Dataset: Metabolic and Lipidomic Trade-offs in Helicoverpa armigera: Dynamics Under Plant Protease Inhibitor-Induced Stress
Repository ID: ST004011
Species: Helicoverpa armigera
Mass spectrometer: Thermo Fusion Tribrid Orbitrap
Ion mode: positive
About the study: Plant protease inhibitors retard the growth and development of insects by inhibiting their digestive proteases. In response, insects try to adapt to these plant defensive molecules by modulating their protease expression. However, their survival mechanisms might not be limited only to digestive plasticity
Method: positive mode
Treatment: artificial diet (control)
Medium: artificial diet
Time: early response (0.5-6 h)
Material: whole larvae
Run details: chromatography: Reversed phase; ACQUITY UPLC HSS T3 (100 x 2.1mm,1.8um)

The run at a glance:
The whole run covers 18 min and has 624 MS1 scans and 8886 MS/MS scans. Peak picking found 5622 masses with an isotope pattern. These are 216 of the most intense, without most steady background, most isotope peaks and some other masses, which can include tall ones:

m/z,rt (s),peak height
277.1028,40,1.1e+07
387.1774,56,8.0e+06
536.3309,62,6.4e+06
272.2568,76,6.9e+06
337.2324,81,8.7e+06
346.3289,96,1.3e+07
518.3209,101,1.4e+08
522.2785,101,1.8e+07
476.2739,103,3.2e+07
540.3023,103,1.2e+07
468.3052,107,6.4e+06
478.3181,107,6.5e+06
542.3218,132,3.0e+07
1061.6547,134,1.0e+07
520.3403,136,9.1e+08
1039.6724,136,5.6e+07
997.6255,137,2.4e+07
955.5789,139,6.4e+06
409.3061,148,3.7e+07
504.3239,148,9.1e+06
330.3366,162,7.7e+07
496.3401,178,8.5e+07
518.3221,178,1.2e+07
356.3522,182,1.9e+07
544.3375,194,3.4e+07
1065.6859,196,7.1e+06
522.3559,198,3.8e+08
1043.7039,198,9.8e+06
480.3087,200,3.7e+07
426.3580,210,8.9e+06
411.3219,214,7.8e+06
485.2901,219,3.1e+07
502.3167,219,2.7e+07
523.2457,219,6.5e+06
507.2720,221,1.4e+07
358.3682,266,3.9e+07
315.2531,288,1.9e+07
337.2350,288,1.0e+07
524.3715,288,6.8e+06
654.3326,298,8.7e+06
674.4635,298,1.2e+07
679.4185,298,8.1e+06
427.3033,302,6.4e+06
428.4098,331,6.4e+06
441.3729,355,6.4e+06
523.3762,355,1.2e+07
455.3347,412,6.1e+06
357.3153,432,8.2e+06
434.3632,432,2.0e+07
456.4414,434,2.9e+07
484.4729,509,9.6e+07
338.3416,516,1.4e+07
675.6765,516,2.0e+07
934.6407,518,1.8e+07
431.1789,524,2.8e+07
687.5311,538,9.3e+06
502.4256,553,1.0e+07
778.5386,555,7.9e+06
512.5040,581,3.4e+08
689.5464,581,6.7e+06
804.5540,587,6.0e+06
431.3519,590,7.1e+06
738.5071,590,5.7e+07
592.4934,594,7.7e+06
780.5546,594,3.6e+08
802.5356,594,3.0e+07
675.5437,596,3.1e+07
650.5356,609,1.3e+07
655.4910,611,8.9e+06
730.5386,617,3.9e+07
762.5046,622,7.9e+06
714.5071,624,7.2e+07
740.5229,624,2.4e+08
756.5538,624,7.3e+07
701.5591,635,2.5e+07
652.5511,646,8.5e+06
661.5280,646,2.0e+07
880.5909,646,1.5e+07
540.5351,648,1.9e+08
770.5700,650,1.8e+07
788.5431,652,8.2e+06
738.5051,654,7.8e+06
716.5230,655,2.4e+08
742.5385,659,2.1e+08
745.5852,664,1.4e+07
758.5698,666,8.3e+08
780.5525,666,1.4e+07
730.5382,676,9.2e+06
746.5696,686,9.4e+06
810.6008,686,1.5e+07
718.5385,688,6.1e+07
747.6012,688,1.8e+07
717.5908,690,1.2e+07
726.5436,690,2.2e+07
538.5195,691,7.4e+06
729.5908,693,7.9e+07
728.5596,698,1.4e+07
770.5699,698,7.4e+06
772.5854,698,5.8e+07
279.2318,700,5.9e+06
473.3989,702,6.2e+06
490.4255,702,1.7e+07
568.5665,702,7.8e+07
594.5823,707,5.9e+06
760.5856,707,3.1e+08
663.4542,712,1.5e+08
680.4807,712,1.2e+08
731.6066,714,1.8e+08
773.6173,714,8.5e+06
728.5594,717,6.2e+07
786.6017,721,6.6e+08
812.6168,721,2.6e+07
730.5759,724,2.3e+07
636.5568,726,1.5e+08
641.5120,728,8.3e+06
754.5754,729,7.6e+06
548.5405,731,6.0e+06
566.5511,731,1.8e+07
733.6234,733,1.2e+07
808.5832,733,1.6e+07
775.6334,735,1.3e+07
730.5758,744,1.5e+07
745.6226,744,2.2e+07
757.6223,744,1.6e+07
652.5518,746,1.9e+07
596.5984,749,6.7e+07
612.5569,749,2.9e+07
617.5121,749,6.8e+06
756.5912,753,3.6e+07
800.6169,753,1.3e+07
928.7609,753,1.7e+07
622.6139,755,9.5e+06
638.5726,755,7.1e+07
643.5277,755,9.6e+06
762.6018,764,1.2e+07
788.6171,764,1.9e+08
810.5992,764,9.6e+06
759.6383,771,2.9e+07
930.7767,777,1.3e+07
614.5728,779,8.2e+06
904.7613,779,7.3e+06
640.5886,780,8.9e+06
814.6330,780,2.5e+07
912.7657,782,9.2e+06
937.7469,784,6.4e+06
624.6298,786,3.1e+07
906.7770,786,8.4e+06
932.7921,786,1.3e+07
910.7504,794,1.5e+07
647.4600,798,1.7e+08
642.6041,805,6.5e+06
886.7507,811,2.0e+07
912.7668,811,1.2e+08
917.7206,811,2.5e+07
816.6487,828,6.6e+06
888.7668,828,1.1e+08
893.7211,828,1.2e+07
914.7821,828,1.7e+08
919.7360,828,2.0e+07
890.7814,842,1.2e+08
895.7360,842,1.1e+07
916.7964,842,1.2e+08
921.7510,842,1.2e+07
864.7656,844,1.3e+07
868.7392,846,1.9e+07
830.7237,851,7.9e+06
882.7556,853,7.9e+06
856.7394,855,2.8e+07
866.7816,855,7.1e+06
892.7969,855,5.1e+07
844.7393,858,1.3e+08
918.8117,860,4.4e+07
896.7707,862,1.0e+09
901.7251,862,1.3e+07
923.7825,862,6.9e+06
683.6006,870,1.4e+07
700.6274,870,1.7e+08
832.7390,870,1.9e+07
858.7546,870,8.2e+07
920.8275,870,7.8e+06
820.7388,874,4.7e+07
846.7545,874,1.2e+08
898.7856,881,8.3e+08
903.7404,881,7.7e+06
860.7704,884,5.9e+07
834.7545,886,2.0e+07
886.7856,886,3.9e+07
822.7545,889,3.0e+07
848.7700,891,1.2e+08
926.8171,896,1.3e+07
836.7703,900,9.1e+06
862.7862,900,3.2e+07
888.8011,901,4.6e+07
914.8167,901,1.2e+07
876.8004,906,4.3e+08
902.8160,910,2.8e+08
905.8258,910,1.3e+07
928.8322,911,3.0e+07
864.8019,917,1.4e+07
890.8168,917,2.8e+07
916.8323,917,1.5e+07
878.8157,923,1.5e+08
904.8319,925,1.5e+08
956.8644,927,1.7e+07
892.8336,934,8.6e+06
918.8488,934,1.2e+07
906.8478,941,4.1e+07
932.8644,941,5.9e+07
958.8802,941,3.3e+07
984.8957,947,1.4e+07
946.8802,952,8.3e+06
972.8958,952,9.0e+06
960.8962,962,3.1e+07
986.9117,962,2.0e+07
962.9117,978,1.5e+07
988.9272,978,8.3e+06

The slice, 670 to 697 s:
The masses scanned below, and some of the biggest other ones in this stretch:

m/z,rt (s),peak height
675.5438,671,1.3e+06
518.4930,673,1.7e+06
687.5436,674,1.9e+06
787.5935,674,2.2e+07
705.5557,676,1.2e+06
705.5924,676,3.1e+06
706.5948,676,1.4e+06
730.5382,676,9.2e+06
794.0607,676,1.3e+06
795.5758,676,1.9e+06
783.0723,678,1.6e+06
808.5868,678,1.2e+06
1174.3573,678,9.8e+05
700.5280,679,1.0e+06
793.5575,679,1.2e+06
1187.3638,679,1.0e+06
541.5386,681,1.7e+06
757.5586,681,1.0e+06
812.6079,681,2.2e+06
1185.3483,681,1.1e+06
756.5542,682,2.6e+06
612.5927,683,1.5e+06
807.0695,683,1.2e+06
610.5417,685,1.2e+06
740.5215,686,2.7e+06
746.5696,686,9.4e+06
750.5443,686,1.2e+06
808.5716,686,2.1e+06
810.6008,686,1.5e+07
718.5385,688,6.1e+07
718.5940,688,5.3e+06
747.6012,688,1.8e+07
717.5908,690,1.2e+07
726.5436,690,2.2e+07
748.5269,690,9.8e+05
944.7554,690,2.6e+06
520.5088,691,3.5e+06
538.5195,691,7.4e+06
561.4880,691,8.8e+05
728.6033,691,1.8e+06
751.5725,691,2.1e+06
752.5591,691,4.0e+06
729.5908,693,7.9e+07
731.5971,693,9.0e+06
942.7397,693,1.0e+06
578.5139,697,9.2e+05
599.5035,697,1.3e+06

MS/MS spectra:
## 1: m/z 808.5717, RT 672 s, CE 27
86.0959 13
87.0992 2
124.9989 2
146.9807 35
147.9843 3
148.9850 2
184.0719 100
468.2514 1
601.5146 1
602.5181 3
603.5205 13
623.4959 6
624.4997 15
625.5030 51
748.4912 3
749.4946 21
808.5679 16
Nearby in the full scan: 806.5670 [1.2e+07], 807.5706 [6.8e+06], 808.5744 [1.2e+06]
Neutral losses: C3H9N to 749.4946. Low-mass fragments fit 86.0959 C5H12N+. No formula scored well. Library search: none.

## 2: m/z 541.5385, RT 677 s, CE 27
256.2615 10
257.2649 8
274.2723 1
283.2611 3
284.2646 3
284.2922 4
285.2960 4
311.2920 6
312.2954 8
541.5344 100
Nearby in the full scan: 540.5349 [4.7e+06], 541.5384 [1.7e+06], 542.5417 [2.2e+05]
Composition C34H70NO3+; not identified further. The selected precursor is its M+1 isotope peak.

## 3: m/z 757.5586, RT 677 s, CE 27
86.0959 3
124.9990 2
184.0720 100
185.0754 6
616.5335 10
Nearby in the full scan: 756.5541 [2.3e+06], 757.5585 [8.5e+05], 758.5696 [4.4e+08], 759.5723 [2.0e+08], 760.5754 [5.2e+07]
Composition C42H79NO8P+; not identified further. Estimated probability 0.97. Class: Glycerophospholipids. The selected precursor is its M+1 isotope peak.

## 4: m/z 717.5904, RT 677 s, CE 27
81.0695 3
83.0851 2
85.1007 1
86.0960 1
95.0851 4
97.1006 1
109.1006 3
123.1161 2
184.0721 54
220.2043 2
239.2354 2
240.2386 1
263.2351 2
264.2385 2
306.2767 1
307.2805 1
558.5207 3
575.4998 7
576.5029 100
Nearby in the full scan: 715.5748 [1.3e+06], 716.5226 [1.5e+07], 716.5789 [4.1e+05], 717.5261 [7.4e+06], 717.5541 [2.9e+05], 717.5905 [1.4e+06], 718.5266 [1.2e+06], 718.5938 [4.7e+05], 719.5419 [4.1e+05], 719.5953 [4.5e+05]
Composition C40H82N2O6P+; not identified further. The spectrum may be mixed.

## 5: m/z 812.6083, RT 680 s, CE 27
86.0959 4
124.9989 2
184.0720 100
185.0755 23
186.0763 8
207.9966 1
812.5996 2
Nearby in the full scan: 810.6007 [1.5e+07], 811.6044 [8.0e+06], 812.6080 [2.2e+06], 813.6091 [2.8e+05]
[M+H]+ of PC 38:4, C46H84NO8P. The selected precursor is its M+2 isotope peak. Estimated probability 0.92.

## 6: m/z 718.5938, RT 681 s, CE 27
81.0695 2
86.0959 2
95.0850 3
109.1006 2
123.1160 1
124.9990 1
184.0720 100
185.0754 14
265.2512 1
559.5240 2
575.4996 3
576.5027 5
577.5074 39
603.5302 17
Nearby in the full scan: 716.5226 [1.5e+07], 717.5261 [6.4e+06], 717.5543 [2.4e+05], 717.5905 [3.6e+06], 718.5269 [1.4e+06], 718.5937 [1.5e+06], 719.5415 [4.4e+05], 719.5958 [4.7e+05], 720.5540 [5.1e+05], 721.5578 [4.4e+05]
[M+H]+ of SM 35:1;O2, C40H81N2O6P. The selected precursor is its M+1 isotope peak. Estimated probability 0.93.

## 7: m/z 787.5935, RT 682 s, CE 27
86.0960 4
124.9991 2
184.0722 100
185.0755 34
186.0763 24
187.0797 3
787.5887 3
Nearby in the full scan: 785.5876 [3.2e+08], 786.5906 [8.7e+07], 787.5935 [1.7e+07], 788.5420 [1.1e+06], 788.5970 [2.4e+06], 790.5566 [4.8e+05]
Ion formula probably C43H84N2O8P+. Another ion of the same compound would help confirm this. Estimated probability 0.69.
Peak assignments: 184.0722: C5H15NO4P+; 787.5887: precursor

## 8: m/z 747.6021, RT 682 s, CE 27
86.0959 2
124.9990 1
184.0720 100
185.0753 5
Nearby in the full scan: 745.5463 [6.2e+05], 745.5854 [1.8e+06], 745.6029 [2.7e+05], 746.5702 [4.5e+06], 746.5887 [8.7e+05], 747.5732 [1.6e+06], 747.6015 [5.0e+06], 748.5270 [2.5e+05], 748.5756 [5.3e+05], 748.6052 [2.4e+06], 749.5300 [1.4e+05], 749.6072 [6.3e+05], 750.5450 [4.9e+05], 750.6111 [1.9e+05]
Ion C41H84N2O7P+, likely [M+H]+ of C41H83N2O7P; structure open. Estimated probability 0.88.
Peak assignments: 184.0720: C5H15NO4P+

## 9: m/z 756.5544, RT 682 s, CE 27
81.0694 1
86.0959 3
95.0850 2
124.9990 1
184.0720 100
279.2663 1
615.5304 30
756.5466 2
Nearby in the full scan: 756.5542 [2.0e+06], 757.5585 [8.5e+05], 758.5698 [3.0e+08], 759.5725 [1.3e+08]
Composition C42H79NO8P+; not identified further. Estimated probability 0.97. Class: Glycerophospholipids. This scan alone may not settle the call.
Peak assignments: 184.0720: C5H15NO4P+; 615.5304: C40H71O4+; 756.5466: precursor

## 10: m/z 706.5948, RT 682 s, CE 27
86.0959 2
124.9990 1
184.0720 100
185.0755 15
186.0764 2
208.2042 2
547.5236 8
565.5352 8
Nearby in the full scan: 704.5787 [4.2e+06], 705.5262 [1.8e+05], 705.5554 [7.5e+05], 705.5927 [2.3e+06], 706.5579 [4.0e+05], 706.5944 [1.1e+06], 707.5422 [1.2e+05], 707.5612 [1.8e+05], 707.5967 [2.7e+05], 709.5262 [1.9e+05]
Composition C39H82N2O6P+; not identified further. Estimated probability 0.96. Class: Sphingolipids. The selected precursor is its M+1 isotope peak.

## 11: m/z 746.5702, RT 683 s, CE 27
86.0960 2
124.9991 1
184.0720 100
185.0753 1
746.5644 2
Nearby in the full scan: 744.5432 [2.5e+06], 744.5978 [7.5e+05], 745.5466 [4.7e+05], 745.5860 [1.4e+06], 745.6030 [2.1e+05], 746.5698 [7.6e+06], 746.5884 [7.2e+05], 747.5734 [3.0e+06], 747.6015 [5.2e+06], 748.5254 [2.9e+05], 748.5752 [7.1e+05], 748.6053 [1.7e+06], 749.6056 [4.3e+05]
Ion C41H81NO8P+, likely [M+H]+ of C41H80NO8P; structure open. Estimated probability 0.97. Class: Glycerophospholipids.
Peak assignments: 184.0720: C5H15NO4P+; 746.5644: precursor

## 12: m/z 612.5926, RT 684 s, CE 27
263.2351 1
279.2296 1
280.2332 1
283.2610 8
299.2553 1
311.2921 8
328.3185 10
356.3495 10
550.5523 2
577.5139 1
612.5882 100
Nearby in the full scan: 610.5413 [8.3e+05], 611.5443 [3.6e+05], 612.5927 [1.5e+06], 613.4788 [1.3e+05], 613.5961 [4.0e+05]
Composition C38H78NO4+; not identified further. Estimated probability 0.94.
Peak assignments: 263.2351: C18H31O+; 279.2296: C18H31O2+; 283.2610: C18H35O2+; 299.2553: C18H35O3+; 311.2921: C20H39O2+; 328.3185: C20H42NO2+; 356.3495: C22H46NO2+; 550.5523: C36H72NO2+ (loss of C2H6O2); 612.5882: precursor

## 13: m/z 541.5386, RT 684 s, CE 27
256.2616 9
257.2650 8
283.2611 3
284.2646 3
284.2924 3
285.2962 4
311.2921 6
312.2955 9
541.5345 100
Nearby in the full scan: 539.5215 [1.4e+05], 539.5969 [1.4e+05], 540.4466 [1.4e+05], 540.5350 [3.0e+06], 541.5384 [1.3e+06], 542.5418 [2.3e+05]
Ion formula probably C34H70NO3+. The selected precursor is its M+1 isotope peak.

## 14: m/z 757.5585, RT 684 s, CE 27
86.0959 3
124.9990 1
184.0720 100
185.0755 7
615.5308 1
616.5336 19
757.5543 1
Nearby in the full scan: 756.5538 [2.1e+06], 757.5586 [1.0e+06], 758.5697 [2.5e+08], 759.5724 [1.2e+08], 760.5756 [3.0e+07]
Composition C42H79NO8P+; not identified further. Estimated probability 0.97. Class: Glycerophospholipids. The selected precursor is its M+1 isotope peak.

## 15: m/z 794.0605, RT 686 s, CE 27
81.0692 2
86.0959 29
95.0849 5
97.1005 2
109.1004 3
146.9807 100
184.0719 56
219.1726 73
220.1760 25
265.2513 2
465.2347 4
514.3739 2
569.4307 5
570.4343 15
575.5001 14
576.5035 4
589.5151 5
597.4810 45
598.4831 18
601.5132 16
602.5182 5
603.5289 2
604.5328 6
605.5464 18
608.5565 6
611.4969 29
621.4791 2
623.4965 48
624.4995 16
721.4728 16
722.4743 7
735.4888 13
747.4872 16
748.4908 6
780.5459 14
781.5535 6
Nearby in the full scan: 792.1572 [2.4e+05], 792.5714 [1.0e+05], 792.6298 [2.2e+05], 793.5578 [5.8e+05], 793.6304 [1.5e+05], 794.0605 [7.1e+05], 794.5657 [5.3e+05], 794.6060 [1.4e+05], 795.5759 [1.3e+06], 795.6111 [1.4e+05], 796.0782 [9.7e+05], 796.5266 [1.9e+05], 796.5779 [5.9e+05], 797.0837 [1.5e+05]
Low-mass fragments fit 95.0849 C7H11+, 86.0959 C5H12N+. No formula scored well. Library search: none. The spectrum may be mixed.

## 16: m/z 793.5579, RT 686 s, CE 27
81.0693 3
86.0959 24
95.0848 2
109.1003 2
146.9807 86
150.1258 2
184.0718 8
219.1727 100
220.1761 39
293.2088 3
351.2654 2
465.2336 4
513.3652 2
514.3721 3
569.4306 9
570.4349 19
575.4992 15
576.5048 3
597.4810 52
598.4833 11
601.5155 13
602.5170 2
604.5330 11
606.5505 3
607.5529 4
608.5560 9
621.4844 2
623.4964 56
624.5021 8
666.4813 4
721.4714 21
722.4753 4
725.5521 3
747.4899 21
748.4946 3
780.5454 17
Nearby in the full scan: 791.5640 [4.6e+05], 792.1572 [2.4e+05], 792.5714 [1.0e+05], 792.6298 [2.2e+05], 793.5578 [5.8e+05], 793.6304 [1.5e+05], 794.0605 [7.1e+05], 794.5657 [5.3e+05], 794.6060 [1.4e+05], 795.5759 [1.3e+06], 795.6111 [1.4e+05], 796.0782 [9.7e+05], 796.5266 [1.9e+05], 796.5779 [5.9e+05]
Likely multiply charged ion. Another ion of the same compound would help confirm this. Estimated probability 0.90. The spectrum may be mixed.

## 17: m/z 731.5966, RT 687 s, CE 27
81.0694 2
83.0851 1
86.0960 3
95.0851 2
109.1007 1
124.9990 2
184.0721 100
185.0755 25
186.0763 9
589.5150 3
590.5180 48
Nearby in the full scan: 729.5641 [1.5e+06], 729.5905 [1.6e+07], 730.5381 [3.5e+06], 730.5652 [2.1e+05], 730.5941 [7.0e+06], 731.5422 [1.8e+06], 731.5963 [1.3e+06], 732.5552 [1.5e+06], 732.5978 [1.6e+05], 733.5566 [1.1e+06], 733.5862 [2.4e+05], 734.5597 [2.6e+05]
Ion formula probably C41H82N2O6P+. The selected precursor is its M+2 isotope peak. Estimated probability 0.51. The spectrum may be mixed.

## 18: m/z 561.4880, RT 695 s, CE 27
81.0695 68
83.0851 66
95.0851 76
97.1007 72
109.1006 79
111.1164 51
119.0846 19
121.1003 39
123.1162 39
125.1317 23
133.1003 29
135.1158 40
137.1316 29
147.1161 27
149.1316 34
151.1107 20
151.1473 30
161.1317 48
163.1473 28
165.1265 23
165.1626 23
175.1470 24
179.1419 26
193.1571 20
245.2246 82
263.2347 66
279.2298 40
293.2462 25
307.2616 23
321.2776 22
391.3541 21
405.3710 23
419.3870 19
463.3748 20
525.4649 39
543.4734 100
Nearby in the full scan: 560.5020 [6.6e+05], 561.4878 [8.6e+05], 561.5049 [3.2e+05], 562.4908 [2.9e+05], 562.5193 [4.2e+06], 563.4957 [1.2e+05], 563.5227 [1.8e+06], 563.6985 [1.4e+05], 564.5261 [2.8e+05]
Composition C36H65O4+; not identified further. Estimated probability 0.99. Class: Fatty Acyls.
Peak assignments: 81.0695: C6H9+; 83.0851: C6H11+; 95.0851: C7H11+; 97.1007: C7H13+; 109.1006: C8H13+; 111.1164: C8H15+; 119.0846: C9H11+; 121.1003: C9H13+; 123.1162: C9H15+; 125.1317: C9H17+; 133.1003: C10H13+; 135.1158: C10H15+; 137.1316: C10H17+; 147.1161: C11H15+; 149.1316: C11H17+; 151.1107: C10H15O+; 151.1473: C11H19+; 161.1317: C12H17+; 163.1473: C12H19+; 165.1265: C11H17O+; 165.1626: C12H21+; 175.1470: C13H19+; 179.1419: C12H19O+; 193.1571: C13H21O+; 245.2246: C18H29+; 263.2347: C18H31O+; 279.2298: C18H31O2+; 293.2462: C19H33O2+; 307.2616: C20H35O2+; 321.2776: C21H37O2+; 391.3541: C26H47O2+; 405.3710: C27H49O2+; 419.3870: C28H51O2+; 463.3748: C29H51O4+ (loss of C7H14); 525.4649: C36H61O2+ (loss of 2 H2O); 543.4734: C36H63O3+ (loss of H2O)

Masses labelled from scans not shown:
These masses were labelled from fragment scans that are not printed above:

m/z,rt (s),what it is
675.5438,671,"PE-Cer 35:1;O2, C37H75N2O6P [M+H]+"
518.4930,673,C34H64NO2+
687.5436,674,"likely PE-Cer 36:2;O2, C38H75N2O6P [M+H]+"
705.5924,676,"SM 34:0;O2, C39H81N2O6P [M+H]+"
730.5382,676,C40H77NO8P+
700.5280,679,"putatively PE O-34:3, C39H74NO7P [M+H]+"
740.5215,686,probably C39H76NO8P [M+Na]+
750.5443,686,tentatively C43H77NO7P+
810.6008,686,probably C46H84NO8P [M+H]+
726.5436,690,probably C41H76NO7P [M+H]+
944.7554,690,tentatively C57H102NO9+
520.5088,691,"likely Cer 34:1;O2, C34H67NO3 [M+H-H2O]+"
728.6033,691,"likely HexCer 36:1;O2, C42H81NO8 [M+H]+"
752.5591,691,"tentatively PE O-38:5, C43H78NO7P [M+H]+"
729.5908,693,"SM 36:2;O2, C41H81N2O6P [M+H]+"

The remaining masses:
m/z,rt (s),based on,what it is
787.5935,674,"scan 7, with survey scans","probably an isotope peak of 784.5857, and not the ion that its scan alone suggests"
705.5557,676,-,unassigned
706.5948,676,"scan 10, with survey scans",probably an isotope peak of 705.5924
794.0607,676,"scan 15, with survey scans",probably an isotope peak of 793.5575
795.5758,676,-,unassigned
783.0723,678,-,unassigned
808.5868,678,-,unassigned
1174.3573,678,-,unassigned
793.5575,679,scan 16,probably a multiply charged ion
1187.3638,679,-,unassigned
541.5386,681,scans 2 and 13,perhaps an isotope peak of C34H70NO3+
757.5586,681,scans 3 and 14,perhaps an isotope peak of C42H79NO8P+
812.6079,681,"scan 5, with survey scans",probably an isotope peak of 810.6008
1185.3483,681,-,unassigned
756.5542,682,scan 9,probably C42H79NO8P+
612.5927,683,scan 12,C38H78NO4+
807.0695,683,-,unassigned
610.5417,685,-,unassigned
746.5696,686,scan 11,probably C41H80NO8P [M+H]+
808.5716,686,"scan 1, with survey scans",probably an isotope peak of 806.5670
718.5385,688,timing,probably [M+H]+ of the molecule that gives 740.5215 (C39H76NO8P)
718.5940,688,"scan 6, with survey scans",probably an isotope peak of 717.5908
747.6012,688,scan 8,probably C41H83N2O7P [M+H]+
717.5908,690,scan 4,probably C40H82N2O6P+ (the spectrum may be mixed)
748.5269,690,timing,probably [M+Na]+ of the molecule that gives 726.5436 (C41H76NO7P)
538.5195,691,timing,probably [M+H]+ of the molecule that gives 520.5088 (likely Cer 34:1;O2)
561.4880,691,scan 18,C36H65O4+
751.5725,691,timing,probably [M+Na]+ of the molecule that gives 729.5908 (SM 36:2;O2)
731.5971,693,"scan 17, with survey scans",probably an isotope peak of 729.5908
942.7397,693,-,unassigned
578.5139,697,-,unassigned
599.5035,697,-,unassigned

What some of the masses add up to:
- At 686 s, 2 masses probably come from one molecule, C39H76NO8P: 740.5215 [M+Na]+ and 718.5385 [M+H]+.
- At 690 s, 2 masses probably come from one molecule, C41H76NO7P: 726.5436 [M+H]+ and 748.5269 [M+Na]+.
- At 691 s, 2 masses probably come from one molecule, likely Cer 34:1;O2 (C34H67NO3): 520.5088 [M+H-H2O]+ and 538.5195 [M+H]+.
- At 693 s, 2 masses probably come from one molecule, SM 36:2;O2 (C41H81N2O6P): 729.5908 [M+H]+ and 751.5725 [M+Na]+.